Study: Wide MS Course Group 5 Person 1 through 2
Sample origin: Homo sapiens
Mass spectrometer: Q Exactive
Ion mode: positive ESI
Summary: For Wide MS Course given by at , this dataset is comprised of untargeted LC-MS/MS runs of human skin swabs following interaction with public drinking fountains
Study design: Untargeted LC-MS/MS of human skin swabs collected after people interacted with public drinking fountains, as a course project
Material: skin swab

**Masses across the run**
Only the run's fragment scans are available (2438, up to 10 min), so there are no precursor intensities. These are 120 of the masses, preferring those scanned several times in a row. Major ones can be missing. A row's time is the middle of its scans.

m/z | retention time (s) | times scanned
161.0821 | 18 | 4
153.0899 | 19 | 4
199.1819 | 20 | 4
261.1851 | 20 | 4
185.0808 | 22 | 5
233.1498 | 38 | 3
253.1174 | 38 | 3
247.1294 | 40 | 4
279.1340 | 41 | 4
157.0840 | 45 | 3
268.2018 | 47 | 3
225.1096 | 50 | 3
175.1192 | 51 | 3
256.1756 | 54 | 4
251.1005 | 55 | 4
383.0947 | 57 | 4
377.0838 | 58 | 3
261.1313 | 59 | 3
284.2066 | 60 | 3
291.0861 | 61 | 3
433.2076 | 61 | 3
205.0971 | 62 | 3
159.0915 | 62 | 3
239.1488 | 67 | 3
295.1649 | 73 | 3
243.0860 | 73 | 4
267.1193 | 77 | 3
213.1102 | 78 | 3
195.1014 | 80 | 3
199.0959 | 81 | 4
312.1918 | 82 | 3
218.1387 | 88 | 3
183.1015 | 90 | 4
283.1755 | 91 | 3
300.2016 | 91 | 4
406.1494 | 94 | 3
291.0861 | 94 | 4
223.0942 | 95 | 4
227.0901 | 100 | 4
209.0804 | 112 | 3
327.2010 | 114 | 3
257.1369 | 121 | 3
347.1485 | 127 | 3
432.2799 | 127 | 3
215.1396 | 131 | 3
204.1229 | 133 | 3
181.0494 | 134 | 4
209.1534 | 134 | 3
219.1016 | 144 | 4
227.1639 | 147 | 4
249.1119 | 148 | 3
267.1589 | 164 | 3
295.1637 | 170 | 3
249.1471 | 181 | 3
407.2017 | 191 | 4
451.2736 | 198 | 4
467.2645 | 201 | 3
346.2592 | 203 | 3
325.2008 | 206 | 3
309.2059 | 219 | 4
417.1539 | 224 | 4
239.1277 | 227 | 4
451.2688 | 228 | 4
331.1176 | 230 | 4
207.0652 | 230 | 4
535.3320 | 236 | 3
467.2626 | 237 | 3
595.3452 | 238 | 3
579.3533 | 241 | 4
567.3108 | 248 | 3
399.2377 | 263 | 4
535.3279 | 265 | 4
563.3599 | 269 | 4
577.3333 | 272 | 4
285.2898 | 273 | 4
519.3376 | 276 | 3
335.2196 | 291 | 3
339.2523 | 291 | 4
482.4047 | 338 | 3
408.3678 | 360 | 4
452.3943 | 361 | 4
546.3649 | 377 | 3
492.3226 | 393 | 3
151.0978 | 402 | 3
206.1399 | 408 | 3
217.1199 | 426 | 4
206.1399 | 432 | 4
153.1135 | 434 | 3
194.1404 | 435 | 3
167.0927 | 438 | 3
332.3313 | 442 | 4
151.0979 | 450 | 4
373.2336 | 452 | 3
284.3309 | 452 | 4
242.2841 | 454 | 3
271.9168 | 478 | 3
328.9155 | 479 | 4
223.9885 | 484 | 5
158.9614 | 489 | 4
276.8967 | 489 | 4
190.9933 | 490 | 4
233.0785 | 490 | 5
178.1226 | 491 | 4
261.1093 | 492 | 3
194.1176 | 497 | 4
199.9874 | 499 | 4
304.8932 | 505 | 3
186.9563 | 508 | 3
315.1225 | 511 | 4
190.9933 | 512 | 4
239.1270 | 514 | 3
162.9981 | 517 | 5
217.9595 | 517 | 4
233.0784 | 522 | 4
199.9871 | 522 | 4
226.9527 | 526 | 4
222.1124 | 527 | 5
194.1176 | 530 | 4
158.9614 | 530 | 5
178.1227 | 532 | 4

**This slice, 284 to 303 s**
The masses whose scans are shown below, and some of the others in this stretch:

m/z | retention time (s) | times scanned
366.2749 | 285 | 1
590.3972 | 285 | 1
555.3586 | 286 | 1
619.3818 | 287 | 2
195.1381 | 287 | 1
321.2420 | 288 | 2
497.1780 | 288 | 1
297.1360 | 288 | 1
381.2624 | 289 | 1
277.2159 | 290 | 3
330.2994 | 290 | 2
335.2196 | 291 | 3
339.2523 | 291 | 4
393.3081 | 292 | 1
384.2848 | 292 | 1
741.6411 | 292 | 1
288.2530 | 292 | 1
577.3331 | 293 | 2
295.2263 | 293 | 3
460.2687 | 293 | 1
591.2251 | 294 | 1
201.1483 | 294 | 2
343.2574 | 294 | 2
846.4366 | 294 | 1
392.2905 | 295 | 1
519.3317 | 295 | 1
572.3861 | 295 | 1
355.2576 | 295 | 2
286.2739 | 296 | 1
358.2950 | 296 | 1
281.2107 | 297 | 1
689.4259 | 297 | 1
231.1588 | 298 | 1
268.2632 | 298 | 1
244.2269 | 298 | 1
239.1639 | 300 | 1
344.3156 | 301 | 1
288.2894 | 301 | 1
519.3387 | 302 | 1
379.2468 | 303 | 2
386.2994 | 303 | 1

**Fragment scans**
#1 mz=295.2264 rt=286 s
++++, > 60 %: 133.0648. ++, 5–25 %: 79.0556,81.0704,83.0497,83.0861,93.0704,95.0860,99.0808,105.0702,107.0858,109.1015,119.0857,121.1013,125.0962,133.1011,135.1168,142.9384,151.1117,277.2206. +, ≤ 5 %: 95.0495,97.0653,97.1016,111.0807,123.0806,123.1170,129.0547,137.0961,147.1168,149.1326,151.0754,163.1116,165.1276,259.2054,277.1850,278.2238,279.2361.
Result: Ion C18H31O3+, likely [M+H]+ of C18H30O3; structure open.
Peak formulas, by exact mass: 81.0704 = C6H9+ | 83.0497 = C5H7O+ | 83.0861 = C6H11+ | 93.0704 = C7H9+ | 95.0860 = C7H11+ | 97.1016 = C7H13+ | 99.0808 = C6H11O+ | 105.0702 = C8H9+ | 107.0858 = C8H11+ | 109.1015 = C8H13+ | 111.0807 = C7H11O+ | 119.0857 = C9H11+ | 121.1013 = C9H13+ | 123.0806 = C8H11O+ | 125.0962 = C8H13O+ | 133.0648 = C9H9O+ | 133.1011 = C10H13+ | 135.1168 = C10H15+ | 137.0961 = C9H13O+ | 147.1168 = C11H15+ | 151.1117 = C10H15O+ | 163.1116 = C11H15O+

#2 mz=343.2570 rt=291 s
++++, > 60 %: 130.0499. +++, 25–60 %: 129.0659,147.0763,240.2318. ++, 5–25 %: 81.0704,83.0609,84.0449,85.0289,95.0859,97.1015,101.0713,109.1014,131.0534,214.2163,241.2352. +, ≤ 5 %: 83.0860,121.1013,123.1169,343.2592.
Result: Ion C18H35N2O4+, likely [M+H]+ of C18H34N2O4; structure open.
Peak formulas, by exact mass: 81.0704 = C6H9+ | 83.0609 = C4H7N2+ | 83.0860 = C6H11+ | 84.0449 = C4H6NO+ | 85.0289 = C4H5O2+ | 95.0859 = C7H11+ | 97.1015 = C7H13+ | 101.0713 = C4H9N2O+ | 109.1014 = C8H13+ | 123.1169 = C9H15+ | 129.0659 = C5H9N2O2+ | 130.0499 = C5H8NO3+ | 147.0763 = C5H11N2O3+ | 214.2163 = C13H28NO+ | 240.2318 = C15H30NO+ | 343.2592 = precursor

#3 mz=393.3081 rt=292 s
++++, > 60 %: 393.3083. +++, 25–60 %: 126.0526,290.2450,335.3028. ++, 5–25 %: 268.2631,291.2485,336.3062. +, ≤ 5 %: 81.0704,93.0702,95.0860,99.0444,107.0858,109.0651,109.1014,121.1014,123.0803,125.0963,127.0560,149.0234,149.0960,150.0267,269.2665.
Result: Likely Myristamidopropyl betaine, CCCCCCCCCCCCCC(=O)NCCC[N+](C)(C)CC(=O)[O-] or a close isomer (C21H42N2O3, [M+Na]+). Class: Carboxylic acids and derivatives.
Peak formulas, by exact mass: 93.0702 = C7H9+ | 95.0860 = C7H11+ | 107.0858 = C8H11+ | 109.1014 = C8H13+ | 125.0963 = C8H13O+ | 126.0526 = C4H9NNaO2+ | 268.2631 = C17H34NO+ | 290.2450 = C17H33NNaO+ | 335.3028 = C19H40N2NaO+ | 393.3083 = precursor

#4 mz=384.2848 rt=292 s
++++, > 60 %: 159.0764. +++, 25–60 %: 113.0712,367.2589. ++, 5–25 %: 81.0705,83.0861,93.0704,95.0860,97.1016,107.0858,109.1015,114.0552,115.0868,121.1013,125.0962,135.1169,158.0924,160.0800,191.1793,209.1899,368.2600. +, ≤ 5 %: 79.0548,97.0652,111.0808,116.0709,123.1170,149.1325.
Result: FA 14:1 amide of citrulline, C20H37N3O4, [M+H]+ (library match). Class: N-acyl amide.
Peak formulas, by exact mass: 79.0548 = C6H7+ | 81.0705 = C6H9+ | 83.0861 = C6H11+ | 93.0704 = C7H9+ | 95.0860 = C7H11+ | 97.0652 = C6H9O+ | 97.1016 = C7H13+ | 107.0858 = C8H11+ | 109.1015 = C8H13+ | 111.0808 = C7H11O+ | 113.0712 = C5H9N2O+ | 114.0552 = C5H8NO2+ | 115.0868 = C5H11N2O+ | 116.0709 = C5H10NO2+ | 121.1013 = C9H13+ | 123.1170 = C9H15+ | 125.0962 = C8H13O+ | 135.1169 = C10H15+ | 149.1325 = C11H17+ | 158.0924 = C6H12N3O2+ | 159.0764 = C6H11N2O3+ | 191.1793 = C14H23+ | 209.1899 = C14H25O+ | 367.2589 = C20H35N2O4+

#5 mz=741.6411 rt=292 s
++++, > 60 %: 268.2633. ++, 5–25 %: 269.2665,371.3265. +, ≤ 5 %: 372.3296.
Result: Ion formula probably C42H85N4O6+.
Peak formulas, by exact mass: 268.2633 = C17H34NO+ | 371.3265 = C21H43N2O3+

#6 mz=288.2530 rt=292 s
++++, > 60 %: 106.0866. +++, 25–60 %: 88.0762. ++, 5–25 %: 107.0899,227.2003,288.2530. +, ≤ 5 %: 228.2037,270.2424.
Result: [M+H]+ of C16H33NO3: Lauryl diethanolamide, CCCCCCCCCCCC(=O)N(CCO)CCO, or an isomer much like it. Class: Fatty Acyls.
Peak formulas, by exact mass: 88.0762 = C4H10NO+ | 106.0866 = C4H12NO2+ | 227.2003 = C14H27O2+ | 288.2530 = precursor
Chance of each structure for C16H33NO3 [M+H]+: Lauryl diethanolamide, CCCCCCCCCCCC(=O)N(CCO)CCO 16% | not listed 84%

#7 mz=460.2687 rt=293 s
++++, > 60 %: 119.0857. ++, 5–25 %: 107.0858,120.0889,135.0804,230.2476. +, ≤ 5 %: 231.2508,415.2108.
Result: Ranked ion formulas (unconfirmed): C26H38NO6+, score 0.57. Under C26H38NO6+: assigned product ions: 415.2108 C24H31O6+, 230.2476 C14H32NO+, 135.0804 C9H11O+, 119.0857 C9H11+, 107.0858 C8H11+. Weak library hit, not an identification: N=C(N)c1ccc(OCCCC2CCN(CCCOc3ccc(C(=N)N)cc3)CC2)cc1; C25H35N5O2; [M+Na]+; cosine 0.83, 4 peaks.

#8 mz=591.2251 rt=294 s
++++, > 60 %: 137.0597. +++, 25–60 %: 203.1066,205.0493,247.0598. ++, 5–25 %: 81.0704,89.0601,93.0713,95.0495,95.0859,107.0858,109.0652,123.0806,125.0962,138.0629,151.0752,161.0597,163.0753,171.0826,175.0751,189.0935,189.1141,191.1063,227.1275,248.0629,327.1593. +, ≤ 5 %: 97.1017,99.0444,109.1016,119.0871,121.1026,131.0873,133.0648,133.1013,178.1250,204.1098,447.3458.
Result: Small ions: 109.0652 C7H9O+, 107.0858 C8H11+, 95.0859 C7H11+, 95.0495 C6H7O+, 89.0601 C4H9O2+, 81.0704 C6H9+.

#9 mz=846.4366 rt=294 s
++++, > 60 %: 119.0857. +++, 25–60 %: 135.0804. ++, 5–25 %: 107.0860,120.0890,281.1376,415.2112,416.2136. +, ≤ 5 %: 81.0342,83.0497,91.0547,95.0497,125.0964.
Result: Small ions: 119.0857 C9H11+, 107.0860 C8H11+.

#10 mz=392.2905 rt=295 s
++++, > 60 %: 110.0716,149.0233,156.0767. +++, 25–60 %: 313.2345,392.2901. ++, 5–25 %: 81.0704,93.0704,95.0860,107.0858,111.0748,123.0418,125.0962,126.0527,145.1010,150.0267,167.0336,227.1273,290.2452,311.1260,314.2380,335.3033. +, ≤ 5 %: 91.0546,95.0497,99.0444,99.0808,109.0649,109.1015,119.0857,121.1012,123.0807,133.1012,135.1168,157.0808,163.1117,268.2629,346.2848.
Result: Ion formula probably C22H38N3O3+.
Peak formulas, by exact mass: 81.0704 = C6H9+ | 93.0704 = C7H9+ | 95.0860 = C7H11+ | 99.0444 = C5H7O2+ | 107.0858 = C8H11+ | 109.1015 = C8H13+ | 110.0716 = C5H8N3+ | 121.1012 = C9H13+ | 123.0807 = C8H11O+ | 125.0962 = C8H13O+ | 133.1012 = C10H13+ | 145.1010 = C11H13+ | 149.0233 = C8H5O3+ | 156.0767 = C6H10N3O2+ | 268.2629 = C17H34NO+ | 290.2452 = C14H32N3O3+ | 346.2848 = C21H36N3O+ | 392.2901 = precursor

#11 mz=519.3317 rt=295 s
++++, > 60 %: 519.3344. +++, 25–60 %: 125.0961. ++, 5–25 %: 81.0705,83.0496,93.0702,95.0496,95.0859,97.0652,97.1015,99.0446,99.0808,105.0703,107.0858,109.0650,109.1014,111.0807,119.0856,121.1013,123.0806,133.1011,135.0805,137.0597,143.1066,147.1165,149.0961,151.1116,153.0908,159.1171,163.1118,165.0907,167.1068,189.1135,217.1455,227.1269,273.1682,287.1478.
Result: Ion formula probably C30H47O7+. This spectrum alone may not be enough to confirm it.
Peak formulas, by exact mass: 81.0705 = C6H9+ | 83.0496 = C5H7O+ | 93.0702 = C7H9+ | 95.0496 = C6H7O+ | 95.0859 = C7H11+ | 97.0652 = C6H9O+ | 97.1015 = C7H13+ | 99.0446 = C5H7O2+ | 99.0808 = C6H11O+ | 105.0703 = C8H9+ | 107.0858 = C8H11+ | 109.0650 = C7H9O+ | 109.1014 = C8H13+ | 111.0807 = C7H11O+ | 119.0856 = C9H11+ | 121.1013 = C9H13+ | 123.0806 = C8H11O+ | 125.0961 = C8H13O+ | 133.1011 = C10H13+ | 135.0805 = C9H11O+ | 137.0597 = C8H9O2+ | 143.1066 = C8H15O2+ | 147.1165 = C11H15+ | 149.0961 = C10H13O+ | 151.1116 = C10H15O+ | 153.0908 = C9H13O2+ | 159.1171 = C12H15+ | 163.1118 = C11H15O+ | 165.0907 = C10H13O2+ | 167.1068 = C10H15O2+ | 227.1269 = C12H19O4+ | 273.1682 = C14H25O5+ | 287.1478 = C14H23O6+ | 519.3344 = precursor

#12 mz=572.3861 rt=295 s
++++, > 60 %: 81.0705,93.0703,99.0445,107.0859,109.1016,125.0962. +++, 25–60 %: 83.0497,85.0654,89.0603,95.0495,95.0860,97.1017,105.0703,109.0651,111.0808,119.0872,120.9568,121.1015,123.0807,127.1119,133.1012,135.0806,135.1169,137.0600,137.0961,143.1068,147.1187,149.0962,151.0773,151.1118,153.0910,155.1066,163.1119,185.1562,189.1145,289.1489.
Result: Small ions: 135.1169 C10H15+, 135.0806 C9H11O+, 133.1012 C10H13+, 123.0807 C8H11O+, 121.1015 C9H13+, 111.0808 C7H11O+, 109.1016 C8H13+, 109.0651 C7H9O+, 107.0859 C8H11+, 105.0703 C8H9+, 99.0445 C5H7O2+, 97.1017 C7H13+, 95.0860 C7H11+, 95.0495 C6H7O+, 93.0703 C7H9+, 89.0603 C4H9O2+, 85.0654 C5H9O+, 83.0497 C5H7O+, 81.0705 C6H9+. Often a marker: 89.0603 (polyethylene glycol unit); isomers are possible.

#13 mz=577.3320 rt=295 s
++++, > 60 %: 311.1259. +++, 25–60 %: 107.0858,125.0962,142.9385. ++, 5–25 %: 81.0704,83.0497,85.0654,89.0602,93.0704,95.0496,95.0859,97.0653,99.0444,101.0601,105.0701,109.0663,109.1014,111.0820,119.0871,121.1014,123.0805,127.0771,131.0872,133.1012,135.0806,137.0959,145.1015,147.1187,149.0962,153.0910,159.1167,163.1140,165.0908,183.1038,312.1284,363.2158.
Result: Small ions: 159.1167 C12H15+, 145.1015 C11H13+, 133.1012 C10H13+, 121.1014 C9H13+, 109.1014 C8H13+, 107.0858 C8H11+, 105.0701 C8H9+, 101.0601 C5H9O2+, 99.0444 C5H7O2+, 97.0653 C6H9O+, 95.0859 C7H11+, 95.0496 C6H7O+, 93.0704 C7H9+, 89.0602 C4H9O2+, 85.0654 C5H9O+, 83.0497 C5H7O+, 81.0704 C6H9+.

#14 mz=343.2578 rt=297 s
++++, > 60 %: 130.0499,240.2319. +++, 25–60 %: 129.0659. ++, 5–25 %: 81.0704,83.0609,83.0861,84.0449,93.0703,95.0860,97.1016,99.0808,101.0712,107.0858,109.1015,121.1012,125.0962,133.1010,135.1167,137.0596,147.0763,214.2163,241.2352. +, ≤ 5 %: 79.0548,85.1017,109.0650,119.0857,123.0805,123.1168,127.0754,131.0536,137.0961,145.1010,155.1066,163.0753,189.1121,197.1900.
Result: Ion C18H35N2O4+, likely [M+H]+ of C18H34N2O4; structure open.
Peak formulas, by exact mass: 81.0704 = C6H9+ | 83.0609 = C4H7N2+ | 83.0861 = C6H11+ | 84.0449 = C4H6NO+ | 93.0703 = C7H9+ | 95.0860 = C7H11+ | 97.1016 = C7H13+ | 99.0808 = C6H11O+ | 101.0712 = C4H9N2O+ | 107.0858 = C8H11+ | 109.1015 = C8H13+ | 119.0857 = C9H11+ | 121.1012 = C9H13+ | 123.1168 = C9H15+ | 125.0962 = C8H13O+ | 127.0754 = C7H11O2+ | 129.0659 = C5H9N2O2+ | 130.0499 = C5H8NO3+ | 133.1010 = C10H13+ | 135.1167 = C10H15+ | 137.0596 = C8H9O2+ | 137.0961 = C9H13O+ | 147.0763 = C5H11N2O3+ | 155.1066 = C9H15O2+ | 189.1121 = C9H17O4+ | 214.2163 = C13H28NO+ | 240.2319 = C15H30NO+

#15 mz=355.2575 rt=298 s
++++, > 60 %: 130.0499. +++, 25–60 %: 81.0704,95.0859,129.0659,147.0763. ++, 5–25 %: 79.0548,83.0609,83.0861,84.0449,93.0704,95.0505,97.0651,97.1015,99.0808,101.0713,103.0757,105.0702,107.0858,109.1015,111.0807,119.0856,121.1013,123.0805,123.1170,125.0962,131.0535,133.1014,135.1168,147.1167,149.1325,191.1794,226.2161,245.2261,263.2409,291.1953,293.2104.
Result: Ion C19H35N2O4+, likely [M+H]+ of C19H34N2O4; structure open. Class: Carboxylic acids and derivatives.
Peak formulas, by exact mass: 79.0548 = C6H7+ | 81.0704 = C6H9+ | 83.0609 = C4H7N2+ | 83.0861 = C6H11+ | 84.0449 = C4H6NO+ | 93.0704 = C7H9+ | 95.0859 = C7H11+ | 97.0651 = C6H9O+ | 97.1015 = C7H13+ | 99.0808 = C6H11O+ | 101.0713 = C4H9N2O+ | 103.0757 = C5H11O2+ | 105.0702 = C8H9+ | 107.0858 = C8H11+ | 109.1015 = C8H13+ | 111.0807 = C7H11O+ | 119.0856 = C9H11+ | 121.1013 = C9H13+ | 123.0805 = C8H11O+ | 123.1170 = C9H15+ | 125.0962 = C8H13O+ | 129.0659 = C5H9N2O2+ | 130.0499 = C5H8NO3+ | 133.1014 = C10H13+ | 135.1168 = C10H15+ | 147.0763 = C5H11N2O3+ | 147.1167 = C11H15+ | 149.1325 = C11H17+ | 191.1794 = C14H23+ | 226.2161 = C14H28NO+ | 245.2261 = C18H29+ | 291.1953 = C18H27O3+ | 293.2104 = C18H29O3+

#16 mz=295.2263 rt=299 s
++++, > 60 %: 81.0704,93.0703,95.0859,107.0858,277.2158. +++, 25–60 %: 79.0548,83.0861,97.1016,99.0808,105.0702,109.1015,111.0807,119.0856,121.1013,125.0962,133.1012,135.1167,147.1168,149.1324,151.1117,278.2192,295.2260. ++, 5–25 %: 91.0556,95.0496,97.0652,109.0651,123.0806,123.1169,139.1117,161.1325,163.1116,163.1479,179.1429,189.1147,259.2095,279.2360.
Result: Ion formula C18H31O3+; adduct and structure open.
Peak formulas, by exact mass: 79.0548 = C6H7+ | 81.0704 = C6H9+ | 83.0861 = C6H11+ | 93.0703 = C7H9+ | 95.0496 = C6H7O+ | 95.0859 = C7H11+ | 97.0652 = C6H9O+ | 97.1016 = C7H13+ | 99.0808 = C6H11O+ | 105.0702 = C8H9+ | 107.0858 = C8H11+ | 109.0651 = C7H9O+ | 109.1015 = C8H13+ | 111.0807 = C7H11O+ | 119.0856 = C9H11+ | 121.1013 = C9H13+ | 123.0806 = C8H11O+ | 123.1169 = C9H15+ | 125.0962 = C8H13O+ | 133.1012 = C10H13+ | 135.1167 = C10H15+ | 139.1117 = C9H15O+ | 147.1168 = C11H15+ | 149.1324 = C11H17+ | 151.1117 = C10H15O+ | 161.1325 = C12H17+ | 163.1116 = C11H15O+ | 163.1479 = C12H19+ | 179.1429 = C12H19O+ | 277.2158 = C18H29O2+ | 295.2260 = precursor

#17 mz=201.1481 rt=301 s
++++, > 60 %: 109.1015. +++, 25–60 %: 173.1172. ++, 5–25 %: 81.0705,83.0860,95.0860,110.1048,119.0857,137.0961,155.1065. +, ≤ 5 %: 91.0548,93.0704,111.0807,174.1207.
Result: Ion C11H21O3+, likely [M+H]+ of C11H20O3; structure open. Class: Fatty Acyls.
Peak formulas, by exact mass: 81.0705 = C6H9+ | 83.0860 = C6H11+ | 95.0860 = C7H11+ | 109.1015 = C8H13+ | 111.0807 = C7H11O+ | 119.0857 = C9H11+ | 137.0961 = C9H13O+ | 155.1065 = C9H15O2+ | 173.1172 = C9H17O3+
Chance of each structure for C11H20O3 [M+H]+: Ethyl 9-oxononanoate, CCOC(=O)CCCCCCCC=O 27% | not listed 73%

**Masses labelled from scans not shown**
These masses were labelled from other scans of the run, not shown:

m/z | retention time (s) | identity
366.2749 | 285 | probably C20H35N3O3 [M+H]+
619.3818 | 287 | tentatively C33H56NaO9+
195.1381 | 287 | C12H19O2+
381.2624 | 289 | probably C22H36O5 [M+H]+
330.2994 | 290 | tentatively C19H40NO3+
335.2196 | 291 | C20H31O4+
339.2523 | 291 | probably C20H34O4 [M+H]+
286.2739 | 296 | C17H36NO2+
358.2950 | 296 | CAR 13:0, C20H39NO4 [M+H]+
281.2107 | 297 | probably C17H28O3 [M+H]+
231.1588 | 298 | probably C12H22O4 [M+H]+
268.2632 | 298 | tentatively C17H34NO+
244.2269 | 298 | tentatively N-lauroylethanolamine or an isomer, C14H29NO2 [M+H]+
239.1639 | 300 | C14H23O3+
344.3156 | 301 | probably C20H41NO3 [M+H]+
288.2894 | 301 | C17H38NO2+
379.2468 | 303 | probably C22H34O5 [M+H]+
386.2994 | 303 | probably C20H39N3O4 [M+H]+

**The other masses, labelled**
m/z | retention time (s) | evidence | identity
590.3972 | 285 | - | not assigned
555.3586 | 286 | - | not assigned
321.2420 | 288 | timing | probably [M+H-H2O]+ of the molecule that gives 339.2523 (C20H34O4)
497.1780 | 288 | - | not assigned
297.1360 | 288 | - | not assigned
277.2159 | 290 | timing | probably [M+H-H2O]+ of the molecule that gives 295.2263 (C18H30O3)
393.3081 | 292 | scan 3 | likely Myristamidopropyl betaine or an isomer, C21H42N2O3 [M+Na]+, usually a lab contaminant
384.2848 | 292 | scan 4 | putatively FA 14:1 amide of citrulline, C20H37N3O4 [M+H]+
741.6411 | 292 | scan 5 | tentatively C42H85N4O6+
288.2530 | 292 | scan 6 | Lauryl diethanolamide or an isomer, C16H33NO3 [M+H]+, usually a lab contaminant
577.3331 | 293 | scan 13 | not assigned
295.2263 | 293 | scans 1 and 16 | probably C18H30O3 [M+H]+
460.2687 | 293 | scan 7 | not assigned
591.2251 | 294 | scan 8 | not assigned
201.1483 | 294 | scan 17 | probably C11H20O3 [M+H]+
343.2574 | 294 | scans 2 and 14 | probably C18H34N2O4 [M+H]+
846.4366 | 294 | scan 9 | not assigned
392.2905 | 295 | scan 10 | tentatively C22H38N3O3+
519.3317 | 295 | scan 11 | tentatively C30H47O7+
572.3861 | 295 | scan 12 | not assigned
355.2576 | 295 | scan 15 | probably C19H34N2O4 [M+H]+
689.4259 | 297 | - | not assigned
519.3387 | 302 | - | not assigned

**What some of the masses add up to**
- At 291 s, 2 masses probably come from one molecule, C20H34O4: 339.2523 [M+H]+ and 321.2420 [M+H-H2O]+.
- At 293 s, 2 masses probably come from one molecule, C18H30O3: 295.2263 [M+H]+ and 277.2159 [M+H-H2O]+.